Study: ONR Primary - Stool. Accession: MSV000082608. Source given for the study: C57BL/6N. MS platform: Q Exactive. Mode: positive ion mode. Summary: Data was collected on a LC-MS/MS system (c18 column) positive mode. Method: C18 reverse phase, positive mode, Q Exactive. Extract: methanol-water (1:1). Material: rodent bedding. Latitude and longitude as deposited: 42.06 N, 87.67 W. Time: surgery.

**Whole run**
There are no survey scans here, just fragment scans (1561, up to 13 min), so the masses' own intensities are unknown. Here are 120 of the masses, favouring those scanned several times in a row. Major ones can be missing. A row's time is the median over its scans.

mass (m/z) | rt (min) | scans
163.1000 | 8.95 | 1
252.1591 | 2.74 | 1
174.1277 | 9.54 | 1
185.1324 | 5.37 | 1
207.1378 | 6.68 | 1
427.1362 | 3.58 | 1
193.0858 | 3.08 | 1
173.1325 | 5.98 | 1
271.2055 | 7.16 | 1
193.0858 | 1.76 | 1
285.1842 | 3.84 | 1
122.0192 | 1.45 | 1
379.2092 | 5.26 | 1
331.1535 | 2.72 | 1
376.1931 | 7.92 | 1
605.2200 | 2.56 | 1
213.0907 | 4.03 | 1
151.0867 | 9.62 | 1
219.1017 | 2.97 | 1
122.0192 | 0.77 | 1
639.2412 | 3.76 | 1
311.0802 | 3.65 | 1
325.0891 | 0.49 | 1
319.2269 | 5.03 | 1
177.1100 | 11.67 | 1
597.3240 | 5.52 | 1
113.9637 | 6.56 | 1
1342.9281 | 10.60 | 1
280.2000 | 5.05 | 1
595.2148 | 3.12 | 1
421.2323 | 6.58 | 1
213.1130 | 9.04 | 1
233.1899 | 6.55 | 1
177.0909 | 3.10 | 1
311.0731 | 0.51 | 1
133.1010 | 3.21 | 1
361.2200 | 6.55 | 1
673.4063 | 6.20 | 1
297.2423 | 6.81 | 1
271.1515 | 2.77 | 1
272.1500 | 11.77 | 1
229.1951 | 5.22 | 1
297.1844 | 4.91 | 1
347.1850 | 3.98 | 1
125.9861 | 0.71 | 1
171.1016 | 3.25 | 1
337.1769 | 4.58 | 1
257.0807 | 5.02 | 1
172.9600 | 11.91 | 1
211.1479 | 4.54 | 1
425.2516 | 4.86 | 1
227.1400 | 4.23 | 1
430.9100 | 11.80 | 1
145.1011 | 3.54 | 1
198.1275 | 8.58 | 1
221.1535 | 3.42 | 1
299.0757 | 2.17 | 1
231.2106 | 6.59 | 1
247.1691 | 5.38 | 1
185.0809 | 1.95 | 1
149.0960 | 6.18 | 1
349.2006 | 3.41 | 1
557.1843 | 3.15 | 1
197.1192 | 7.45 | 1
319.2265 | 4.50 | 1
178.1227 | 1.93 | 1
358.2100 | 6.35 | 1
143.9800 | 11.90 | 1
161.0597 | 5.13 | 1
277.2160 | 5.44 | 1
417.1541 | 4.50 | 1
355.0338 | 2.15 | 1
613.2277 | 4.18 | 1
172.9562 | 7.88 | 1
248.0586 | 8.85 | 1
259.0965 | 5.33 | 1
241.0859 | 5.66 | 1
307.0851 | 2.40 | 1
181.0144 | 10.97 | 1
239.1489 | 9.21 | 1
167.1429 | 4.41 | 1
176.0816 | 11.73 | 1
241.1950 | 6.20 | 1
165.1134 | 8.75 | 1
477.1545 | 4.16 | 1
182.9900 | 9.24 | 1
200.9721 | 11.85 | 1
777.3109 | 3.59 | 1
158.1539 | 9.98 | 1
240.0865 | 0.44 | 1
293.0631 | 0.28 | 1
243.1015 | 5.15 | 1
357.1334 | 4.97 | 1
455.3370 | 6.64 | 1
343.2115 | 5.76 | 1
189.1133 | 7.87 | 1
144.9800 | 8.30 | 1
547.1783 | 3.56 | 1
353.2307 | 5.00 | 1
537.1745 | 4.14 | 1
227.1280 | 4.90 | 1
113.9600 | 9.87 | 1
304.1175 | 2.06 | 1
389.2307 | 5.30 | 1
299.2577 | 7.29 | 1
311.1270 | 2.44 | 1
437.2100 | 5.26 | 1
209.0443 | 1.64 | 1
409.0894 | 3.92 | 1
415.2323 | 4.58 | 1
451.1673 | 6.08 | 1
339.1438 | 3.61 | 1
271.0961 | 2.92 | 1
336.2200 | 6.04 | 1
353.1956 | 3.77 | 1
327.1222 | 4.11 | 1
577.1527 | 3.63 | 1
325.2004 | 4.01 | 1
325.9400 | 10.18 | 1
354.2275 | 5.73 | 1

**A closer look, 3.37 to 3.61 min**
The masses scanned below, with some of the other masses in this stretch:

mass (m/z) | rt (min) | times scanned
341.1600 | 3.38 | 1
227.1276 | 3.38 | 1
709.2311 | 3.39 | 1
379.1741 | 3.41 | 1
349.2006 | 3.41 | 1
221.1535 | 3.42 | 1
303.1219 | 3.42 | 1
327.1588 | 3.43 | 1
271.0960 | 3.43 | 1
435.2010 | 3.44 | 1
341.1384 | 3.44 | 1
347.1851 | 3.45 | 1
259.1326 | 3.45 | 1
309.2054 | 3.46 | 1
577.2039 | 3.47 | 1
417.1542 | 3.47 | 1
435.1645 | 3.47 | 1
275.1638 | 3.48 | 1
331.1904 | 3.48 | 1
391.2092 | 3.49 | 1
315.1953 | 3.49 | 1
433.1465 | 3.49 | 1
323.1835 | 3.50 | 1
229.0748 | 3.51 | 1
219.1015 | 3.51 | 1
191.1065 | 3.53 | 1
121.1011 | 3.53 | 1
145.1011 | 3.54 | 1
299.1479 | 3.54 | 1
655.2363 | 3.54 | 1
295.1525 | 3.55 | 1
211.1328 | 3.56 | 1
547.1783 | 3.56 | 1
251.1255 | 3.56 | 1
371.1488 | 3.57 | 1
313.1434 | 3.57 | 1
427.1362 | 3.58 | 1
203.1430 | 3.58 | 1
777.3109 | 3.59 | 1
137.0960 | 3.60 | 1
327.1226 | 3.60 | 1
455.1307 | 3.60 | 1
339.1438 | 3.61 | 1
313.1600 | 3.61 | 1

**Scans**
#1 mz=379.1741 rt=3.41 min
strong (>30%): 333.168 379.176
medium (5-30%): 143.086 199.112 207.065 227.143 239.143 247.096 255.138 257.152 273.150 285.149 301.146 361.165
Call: Best ion formula, uncertain: C20H27O7+. (p = 0.75).
Peak formulas, by exact mass: 379.176 precursor | 361.165 C20H25O6+ loss of H2O | 285.149 C18H21O3+ loss of C2H6O4 | 255.138 C17H19O2+ | 247.096 C14H15O4+ | 239.143 C17H19O+ | 227.143 C16H19O+ | 207.065 C11H11O4+ | 199.112 C14H15O+ | 143.086 C11H11+

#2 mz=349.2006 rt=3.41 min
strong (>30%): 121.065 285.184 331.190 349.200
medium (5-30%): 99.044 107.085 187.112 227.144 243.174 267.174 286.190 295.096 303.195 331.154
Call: C20H29O5+; most likely C20H28O5 as [M+H]+. No structure assigned. (p = 0.95).
Peak formulas, by exact mass: 349.200 precursor | 331.190 C20H27O4+ loss of H2O | 303.195 C19H27O3+ loss of CH2O2 | 267.174 C19H23O+ | 243.174 C17H23O+ | 227.144 C16H19O+ | 187.112 C13H15O+ | 121.065 C8H9O+ | 107.085 C8H11+ | 99.044 C5H7O2+

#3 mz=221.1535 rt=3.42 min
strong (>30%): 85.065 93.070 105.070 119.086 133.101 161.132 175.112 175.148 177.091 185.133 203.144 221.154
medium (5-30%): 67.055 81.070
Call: Composition C14H21O2+; not identified further. (p = 1.00).
Peak formulas, by exact mass: 221.154 precursor | 203.144 C14H19O+ loss of H2O | 185.133 C14H17+ loss of 2 H2O | 177.091 C11H13O2+ loss of C3H8 | 175.148 C13H19+ loss of CH2O2 | 175.112 C12H15O+ loss of C2H6O | 161.132 C12H17+ loss of C2H4O2 | 133.101 C10H13+ loss of C4H8O2 | 119.086 C9H11+ | 105.070 C8H9+ | 93.070 C7H9+ | 85.065 C5H9O+ | 81.070 C6H9+ | 67.055 C5H7+

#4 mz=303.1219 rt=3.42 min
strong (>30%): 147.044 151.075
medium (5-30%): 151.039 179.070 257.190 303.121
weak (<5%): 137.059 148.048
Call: Tentatively 1,2-bis(4-hydroxy-3-methoxyphenyl)propan-1-one, COc1cc(C(=O)C(C)c2ccc(O)c(OC)c2)ccc1O or a related isomer (C17H18O5, [M+H]+). (p = 0.50).
Peak formulas, by exact mass: 303.121 precursor | 179.070 C10H11O3+ | 151.075 C9H11O2+ | 151.039 C8H7O3+ | 147.044 C9H7O2+ | 137.059 C8H9O2+
Candidates for C17H18O5 [M+H]+, with the chance of each: 1,2-bis(4-hydroxy-3-methoxyphenyl)propan-1-one, COc1cc(C(=O)C(C)c2ccc(O)c(OC)c2)ccc1O (0.35) | 2-methoxy-5-[1-(6-methoxy-1,3-benzodioxol-5-yl)ethyl]phenol, COc1ccc(C(C)c2cc3c(cc2OC)OCO3)cc1O (0.05) | none of these (0.60)

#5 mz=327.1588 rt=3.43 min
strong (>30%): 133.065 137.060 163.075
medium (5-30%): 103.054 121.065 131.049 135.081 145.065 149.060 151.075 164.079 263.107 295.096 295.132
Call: Composition C20H23O4+; not identified further. (p = 1.00).
Peak formulas, by exact mass: 295.132 C19H19O3+ loss of CH4O | 263.107 C18H15O2+ | 163.075 C10H11O2+ | 151.075 C9H11O2+ | 149.060 C9H9O2+ | 145.065 C10H9O+ | 137.060 C8H9O2+ | 135.081 C9H11O+ | 133.065 C9H9O+ | 131.049 C9H7O+ | 121.065 C8H9O+ | 103.054 C8H7+

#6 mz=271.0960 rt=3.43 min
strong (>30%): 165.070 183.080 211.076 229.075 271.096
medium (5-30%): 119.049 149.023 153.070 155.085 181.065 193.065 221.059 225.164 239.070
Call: Composition C16H15O4+; not identified further. (p = 0.98).
Peak formulas, by exact mass: 271.096 precursor | 239.070 C15H11O3+ loss of CH4O | 221.059 C15H9O2+ | 211.076 C14H11O2+ loss of C2H4O2 | 193.065 C14H9O+ loss of C2H6O3 | 183.080 C13H11O+ loss of C3H4O3 | 181.065 C13H9O+ loss of C3H6O3 | 165.070 C13H9+ | 155.085 C12H11+ | 153.070 C12H9+ | 149.023 C8H5O3+ | 119.049 C8H7O+

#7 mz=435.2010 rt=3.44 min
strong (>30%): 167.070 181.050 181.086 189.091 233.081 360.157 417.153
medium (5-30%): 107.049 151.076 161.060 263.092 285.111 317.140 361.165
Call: C23H31O8+; most likely C23H30O8 as [M+H]+. No structure assigned. (p = 0.76).
Peak formulas, by exact mass: 361.165 C20H25O6+ loss of C3H6O2 | 360.157 C20H24O6+• | 285.111 C17H17O4+ | 263.092 C14H15O5+ | 233.081 C13H13O4+ | 189.091 C12H13O2+ | 181.086 C10H13O3+ | 181.050 C9H9O4+ | 167.070 C9H11O3+ | 161.060 C10H9O2+ | 151.076 C9H11O2+ | 107.049 C7H7O+

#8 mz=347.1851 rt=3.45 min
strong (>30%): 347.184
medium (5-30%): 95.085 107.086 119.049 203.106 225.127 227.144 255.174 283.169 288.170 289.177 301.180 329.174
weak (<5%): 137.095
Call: Composition C20H27O5+; not identified further. (p = 0.99).
Peak formulas, by exact mass: 347.184 precursor | 329.174 C20H25O4+ loss of H2O | 301.180 C19H25O3+ loss of CH2O2 | 283.169 C19H23O2+ loss of CH2O2 + H2O | 255.174 C18H23O+ loss of C2H4O4 | 227.144 C16H19O+ | 225.127 C16H17O+ | 203.106 C13H15O2+ | 137.095 C9H13O+ | 119.049 C8H7O+ | 107.086 C8H11+ | 95.085 C7H11+

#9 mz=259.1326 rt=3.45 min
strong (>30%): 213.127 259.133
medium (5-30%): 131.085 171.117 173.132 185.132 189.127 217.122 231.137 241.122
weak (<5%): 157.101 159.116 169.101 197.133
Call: Composition C16H19O3+; not identified further. (p = 0.99).
Peak formulas, by exact mass: 259.133 precursor | 241.122 C16H17O2+ loss of H2O | 231.137 C15H19O2+ loss of CO | 217.122 C14H17O2+ loss of C2H2O | 213.127 C15H17O+ loss of CH2O2 | 197.133 C15H17+ loss of CH2O3 | 189.127 C13H17O+ loss of C3H2O2 | 185.132 C14H17+ loss of C2H2O3 | 173.132 C13H17+ loss of C3H2O3 | 171.117 C13H15+ loss of C3H4O3 | 169.101 C13H13+ loss of C3H6O3 | 159.116 C12H15+ | 157.101 C12H13+ | 131.085 C10H11+

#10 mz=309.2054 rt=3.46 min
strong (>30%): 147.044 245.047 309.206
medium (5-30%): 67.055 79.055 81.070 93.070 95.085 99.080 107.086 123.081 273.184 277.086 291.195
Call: Composition C18H29O4+; not identified further. (p = 1.00).
Peak formulas, by exact mass: 309.206 precursor | 291.195 C18H27O3+ loss of H2O | 273.184 C18H25O2+ loss of 2 H2O | 147.044 C9H7O2+ | 123.081 C8H11O+ | 107.086 C8H11+ | 99.080 C6H11O+ | 95.085 C7H11+ | 93.070 C7H9+ | 81.070 C6H9+ | 79.055 C6H7+ | 67.055 C5H7+

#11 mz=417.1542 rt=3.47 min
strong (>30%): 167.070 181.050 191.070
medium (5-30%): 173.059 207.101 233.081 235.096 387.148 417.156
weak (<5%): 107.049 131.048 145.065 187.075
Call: Composition C22H25O8+; not identified further. (p = 1.00). Class: Furanoid lignans.
Peak formulas, by exact mass: 417.156 precursor | 235.096 C13H15O4+ | 233.081 C13H13O4+ | 207.101 C12H15O3+ | 191.070 C11H11O3+ | 187.075 C12H11O2+ | 181.050 C9H9O4+ | 173.059 C11H9O2+ | 167.070 C9H11O3+ | 145.065 C10H9O+ | 107.049 C7H7O+

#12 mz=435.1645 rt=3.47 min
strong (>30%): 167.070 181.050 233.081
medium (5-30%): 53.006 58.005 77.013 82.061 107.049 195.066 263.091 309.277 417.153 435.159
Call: Tentatively Ciwujiatone, COc1cc(C(=O)C2COC(c3cc(OC)c(O)c(OC)c3)C2CO)cc(OC)c1O (C22H26O9, [M+H]+). (p = 0.62). Class: Furanoid lignans.
Peak formulas, by exact mass: 263.091 C14H15O5+ | 233.081 C13H13O4+ | 195.066 C10H11O4+ | 181.050 C9H9O4+ | 167.070 C9H11O3+ | 107.049 C7H7O+
Candidates for C22H26O9 [M+H]+, with the chance of each: Ciwujiatone, COc1cc(C(=O)C2COC(c3cc(OC)c(O)c(OC)c3)C2CO)cc(OC)c1O (0.62) | none of these (0.38)

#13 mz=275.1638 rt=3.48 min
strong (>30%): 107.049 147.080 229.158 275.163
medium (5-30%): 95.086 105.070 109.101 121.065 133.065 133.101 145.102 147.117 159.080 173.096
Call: Tentatively Podocarpic acid, CC1(C(=O)O)CCCC2(C)c3cc(O)ccc3CCC12 (C17H22O3, [M+H]+). (p = 0.54).
Peak formulas, by exact mass: 275.163 precursor | 229.158 C16H21O+ loss of CH2O2 | 173.096 C12H13O+ | 159.080 C11H11O+ | 147.117 C11H15+ | 147.080 C10H11O+ | 145.102 C11H13+ | 133.101 C10H13+ | 133.065 C9H9O+ | 121.065 C8H9O+ | 109.101 C8H13+ | 107.049 C7H7O+ | 105.070 C8H9+ | 95.086 C7H11+
Candidates for C17H22O3 [M+H]+, with the chance of each: Podocarpic acid, CC1(C(=O)O)CCCC2(C)c3cc(O)ccc3CCC12 (0.54) | 13-Hydroxy-8,11,13-podocarpatrien-18-oic acid, CC1(C(=O)O)CCCC2(C)c3ccc(O)cc3CCC12 (0.16) | none of these (0.30)

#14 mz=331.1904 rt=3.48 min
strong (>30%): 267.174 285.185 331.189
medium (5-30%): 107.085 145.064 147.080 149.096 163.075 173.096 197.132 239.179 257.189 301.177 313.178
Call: Composition C20H27O4+; not identified further. (p = 1.00).
Peak formulas, by exact mass: 331.189 precursor | 285.185 C19H25O2+ loss of CH2O2 | 267.174 C19H23O+ loss of CH2O2 + H2O | 239.179 C18H23+ loss of C2H4O4 | 197.132 C15H17+ | 173.096 C12H13O+ | 163.075 C10H11O2+ | 149.096 C10H13O+ | 147.080 C10H11O+ | 145.064 C10H9O+ | 107.085 C8H11+

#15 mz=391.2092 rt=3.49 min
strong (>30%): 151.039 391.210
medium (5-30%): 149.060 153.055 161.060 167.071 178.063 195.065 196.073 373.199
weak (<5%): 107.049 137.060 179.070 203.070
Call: Best ion formula, uncertain: C20H32NaO6+. (p = 0.64).
Peak formulas, by exact mass: 391.210 precursor | 373.199 C20H30NaO5+ loss of H2O | 203.070 C12H11O3+ | 196.073 C10H12O4+• | 195.065 C10H11O4+ | 179.070 C10H11O3+ | 178.063 C10H10O3+• | 167.071 C9H11O3+ | 161.060 C10H9O2+ | 153.055 C8H9O3+ | 151.039 C8H7O3+ | 149.060 C9H9O2+ | 137.060 C8H9O2+ | 107.049 C7H7O+

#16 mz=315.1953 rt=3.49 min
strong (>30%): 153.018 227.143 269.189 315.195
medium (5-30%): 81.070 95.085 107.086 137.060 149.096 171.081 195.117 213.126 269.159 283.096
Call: Composition C20H27O3+; not identified further. (p = 1.00). Class: Prenol lipids.
Peak formulas, by exact mass: 315.195 precursor | 269.189 C19H25O+ loss of CH2O2 | 227.143 C16H19O+ loss of C4H8O2 | 195.117 C15H15+ | 171.081 C12H11O+ | 149.096 C10H13O+ | 137.060 C8H9O2+ | 107.086 C8H11+ | 95.085 C7H11+ | 81.070 C6H9+
Candidates, with the chance of each: CC(C)c1ccc2c(c1)C(=O)CC1C(C)(OC=O)CCCC21C as [M+H]+ (0.06) | CC(C)c1cc2c(cc1O)C13CCCC(C)(COC1=O)C3CC2 as [M+H]+ (0.05) | C=C1C(=O)C23CCC4C(C)(C(=O)O)CCCC4(C)C2C(O)CC1C3 as [M+H-H2O]+ (0.04) | CC(C)c1ccc2c(c1)C(=O)CC1C(C)(C)CCCC21C(=O)O as [M+H]+ (0.04) | 9-Hydroxy-15-oxokaur-16-en-19-oic acid, C=C1C(=O)C23CCC4C(C)(C(=O)O)CCCC4(C)C2(O)CCC1C3 as [M+H-H2O]+ (0.03) | none of these (0.78)

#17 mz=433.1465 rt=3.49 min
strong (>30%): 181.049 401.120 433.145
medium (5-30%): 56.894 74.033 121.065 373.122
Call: Best ion formula, uncertain: C20H26NaO9+. (p = 0.84).
Peak formulas, by exact mass: 433.145 precursor | 401.120 C19H22NaO8+ loss of CH4O | 181.049 C9H9O4+ | 121.065 C8H9O+

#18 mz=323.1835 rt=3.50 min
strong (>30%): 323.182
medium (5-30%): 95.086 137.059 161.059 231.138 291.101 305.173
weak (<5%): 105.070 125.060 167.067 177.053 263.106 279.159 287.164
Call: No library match. No confident formula. Precursor loses H2O to 305.173. By mass alone: 125.060 C7H9O2+, 105.070 C8H9+, 95.086 C7H11+.

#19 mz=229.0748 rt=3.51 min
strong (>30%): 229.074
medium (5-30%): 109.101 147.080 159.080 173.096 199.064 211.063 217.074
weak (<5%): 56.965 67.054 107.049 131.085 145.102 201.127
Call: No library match. No confident formula. Precursor loses H2O to 211.063, CH2O to 199.064. By mass alone: 159.080 C11H11O+, 109.101 C8H13+, 107.049 C7H7O+, 67.054 C5H7+.

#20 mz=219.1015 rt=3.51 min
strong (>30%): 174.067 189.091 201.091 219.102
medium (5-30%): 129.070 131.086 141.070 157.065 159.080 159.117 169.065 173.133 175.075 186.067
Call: Composition C13H15O3+; not identified further. (p = 1.00).
Peak formulas, by exact mass: 219.102 precursor | 201.091 C13H13O2+ loss of H2O | 189.091 C12H13O2+ loss of CH2O | 175.075 C11H11O2+ loss of C2H4O | 174.067 C11H10O2+• | 169.065 C12H9O+ | 159.080 C11H11O+ loss of C2H4O2 | 157.065 C11H9O+ loss of C2H6O2 | 141.070 C11H9+ loss of C2H6O3 | 131.086 C10H11+ loss of C3H4O3 | 129.070 C10H9+ loss of C3H6O3

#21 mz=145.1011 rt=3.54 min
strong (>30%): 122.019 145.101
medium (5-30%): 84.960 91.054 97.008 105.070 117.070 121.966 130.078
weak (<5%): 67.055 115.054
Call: Composition C11H13+; not identified further.

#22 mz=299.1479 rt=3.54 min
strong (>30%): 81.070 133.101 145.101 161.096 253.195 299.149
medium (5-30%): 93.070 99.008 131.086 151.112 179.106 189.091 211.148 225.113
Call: Best ion formula, uncertain: C15H23O6+. A better scan would help confirm this. (p = 0.83).
Peak formulas, by exact mass: 299.149 precursor | 225.113 C12H17O4+ loss of C3H6O2 | 189.091 C12H13O2+ | 179.106 C11H15O2+ | 161.096 C11H13O+ | 151.112 C10H15O+ | 145.101 C11H13+ | 133.101 C10H13+ | 131.086 C10H11+ | 99.008 C4H3O3+ | 93.070 C7H9+ | 81.070 C6H9+

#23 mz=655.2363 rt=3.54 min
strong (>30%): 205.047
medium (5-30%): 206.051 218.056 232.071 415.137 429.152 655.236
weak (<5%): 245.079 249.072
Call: C32H40NaO13+; most likely C32H40O13 as [M+Na]+. No structure assigned. (p = 0.98).
Peak formulas, by exact mass: 655.236 precursor | 429.152 C21H26NaO8+ | 415.137 C20H24NaO8+ | 245.079 C12H14NaO4+ | 232.071 C11H13NaO4+• | 205.047 C9H10NaO4+
Candidates for C32H40O13 [M+Na]+, with the chance of each: COc1cc(C(O)C(CO)Oc2c(OC)cc(C(O)C(CO)Oc3c(OC)cc(C=CCO)cc3OC)cc2OC)ccc1O (in silico) (0.08) | COc1cc(C(O)C(CO)Oc2c(OC)cc(C=CCO)cc2OC)ccc1OC(CO)C(O)c1cc(OC)c(O)c(OC)c1 (in silico) (0.03) | none of these (0.89)

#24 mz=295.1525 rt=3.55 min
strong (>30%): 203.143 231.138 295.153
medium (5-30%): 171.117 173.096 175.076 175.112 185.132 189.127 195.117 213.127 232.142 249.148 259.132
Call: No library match. No confident formula. Precursor loses CH2O2 to 249.148. By mass alone: 171.117 C13H15+.

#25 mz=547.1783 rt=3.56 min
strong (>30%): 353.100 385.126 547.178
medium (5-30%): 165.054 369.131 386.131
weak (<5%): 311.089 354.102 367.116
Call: C25H32NaO12+; most likely C25H32O12 as [M+Na]+. No structure assigned. (p = 0.98). Class: Prenol lipids.
Peak formulas, by exact mass: 547.178 precursor | 385.126 C19H22NaO7+ | 369.131 C19H22NaO6+ | 367.116 C19H20NaO6+ | 353.100 C18H18NaO6+ | 311.089 C16H16NaO5+ | 165.054 C9H9O3+
Candidates for C25H32O12 [M+Na]+, with the chance of each: Ligstroside, CC=C1C(OC2OC(CO)C(O)C(O)C2O)OC=C(C(=O)OC)C1CC(=O)OCCc1ccc(O)cc1 (0.50) | CC=C1C(OC2OC(CO)C(O)C(O)C2O)OC=C(C(=O)OC)C1CC(=O)Oc1ccccc1CCO (0.04) | none of these (0.46)

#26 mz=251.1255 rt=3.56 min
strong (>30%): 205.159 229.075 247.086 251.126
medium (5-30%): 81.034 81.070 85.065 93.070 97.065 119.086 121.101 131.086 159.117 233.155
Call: Best ion formula, uncertain: C12H20NaO4+. Another ion of the same compound would help confirm this.

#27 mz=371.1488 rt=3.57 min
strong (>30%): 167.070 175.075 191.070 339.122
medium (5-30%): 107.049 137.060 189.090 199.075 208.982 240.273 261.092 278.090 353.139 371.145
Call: Composition C21H23O6+; not identified further. (p = 0.98).
Peak formulas, by exact mass: 371.145 precursor | 353.139 C21H21O5+ loss of H2O | 339.122 C20H19O5+ loss of CH4O | 199.075 C13H11O2+ | 191.070 C11H11O3+ | 189.090 C12H13O2+ | 175.075 C11H11O2+ | 167.070 C9H11O3+ | 137.060 C8H9O2+ | 107.049 C7H7O+
Candidates for C21H24O7 [M+H-H2O]+, with the chance of each: Simulanol, COc1cc(C2Oc3c(OC)cc(C=CCO)cc3C2CO)cc(OC)c1O (0.14) | none of these (0.86)

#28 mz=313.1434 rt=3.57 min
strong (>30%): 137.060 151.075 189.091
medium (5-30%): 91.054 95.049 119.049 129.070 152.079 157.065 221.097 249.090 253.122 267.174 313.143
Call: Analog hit: 1-(4-hydroxy-3-methoxyphenyl)-6-methoxy-2,3-dimethyl-3,4-dihydro-1H-naphthalene-2,7-diol | COc1cc(C2c3cc(O)c(OC)cc3CC(C)C2(C)O)ccc1O | [M+H-H2O]+ | delta -14.0157 | -CH2. That gives C19H21O4+. The scaffold is a hypothesis.
Peak formulas, by exact mass: 313.143 precursor | 189.091 C12H13O2+ | 157.065 C11H9O+ | 151.075 C9H11O2+ | 137.060 C8H9O2+ | 129.070 C10H9+ | 119.049 C8H7O+ | 91.054 C7H7+

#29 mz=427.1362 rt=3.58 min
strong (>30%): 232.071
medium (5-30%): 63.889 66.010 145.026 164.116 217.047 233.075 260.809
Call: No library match. No confident formula.

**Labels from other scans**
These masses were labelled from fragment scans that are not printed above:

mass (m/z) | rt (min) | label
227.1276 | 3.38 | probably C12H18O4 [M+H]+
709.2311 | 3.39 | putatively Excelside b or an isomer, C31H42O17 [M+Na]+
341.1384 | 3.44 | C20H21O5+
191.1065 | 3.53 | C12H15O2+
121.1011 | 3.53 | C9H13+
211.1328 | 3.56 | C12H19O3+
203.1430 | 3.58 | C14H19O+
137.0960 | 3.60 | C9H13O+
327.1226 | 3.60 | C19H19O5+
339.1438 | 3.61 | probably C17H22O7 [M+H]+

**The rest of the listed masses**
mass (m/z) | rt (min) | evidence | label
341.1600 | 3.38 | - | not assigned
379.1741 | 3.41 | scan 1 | tentatively C20H27O7+
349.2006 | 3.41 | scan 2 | probably C20H28O5 [M+H]+
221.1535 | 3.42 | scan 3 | C14H21O2+
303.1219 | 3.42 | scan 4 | tentatively 1,2-bis(4-hydroxy-3-methoxyphenyl)propan-1-one or an isomer, C17H18O5 [M+H]+
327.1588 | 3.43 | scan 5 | C20H23O4+
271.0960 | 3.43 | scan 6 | C16H15O4+
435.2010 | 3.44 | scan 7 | probably C23H30O8 [M+H]+
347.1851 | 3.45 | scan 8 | C20H27O5+
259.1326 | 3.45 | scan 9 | C16H19O3+
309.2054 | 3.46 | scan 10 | C18H29O4+
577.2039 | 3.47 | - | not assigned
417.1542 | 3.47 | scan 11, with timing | probably [M+H-H2O]+ of the molecule that gives 435.1645 (tentatively Ciwujiatone)
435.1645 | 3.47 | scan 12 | tentatively Ciwujiatone, C22H26O9 [M+H]+
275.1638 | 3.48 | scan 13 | tentatively Podocarpic acid, C17H22O3 [M+H]+
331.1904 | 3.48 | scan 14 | C20H27O4+
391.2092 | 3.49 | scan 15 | tentatively C20H32NaO6+
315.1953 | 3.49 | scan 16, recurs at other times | C20H27O3+ (perhaps background, or a peak's tail)
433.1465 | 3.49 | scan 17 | tentatively C20H26NaO9+
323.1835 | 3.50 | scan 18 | not assigned
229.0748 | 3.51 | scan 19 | not assigned
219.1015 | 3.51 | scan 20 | C13H15O3+
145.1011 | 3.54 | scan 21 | probably C11H13+
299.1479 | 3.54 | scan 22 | tentatively C15H23O6+
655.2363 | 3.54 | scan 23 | probably C32H40O13 [M+Na]+
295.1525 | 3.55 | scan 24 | not assigned
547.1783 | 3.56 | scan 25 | probably C25H32O12 [M+Na]+
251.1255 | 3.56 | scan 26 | tentatively C12H20NaO4+
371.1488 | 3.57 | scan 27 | C21H23O6+
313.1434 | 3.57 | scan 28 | C19H21O4+
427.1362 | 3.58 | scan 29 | not assigned
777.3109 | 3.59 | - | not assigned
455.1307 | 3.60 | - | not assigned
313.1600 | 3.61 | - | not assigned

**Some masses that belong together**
- At 3.47 min, 2 masses probably come from one molecule, tentatively Ciwujiatone (C22H26O9): 435.1645 [M+H]+ and 417.1542 [M+H-H2O]+.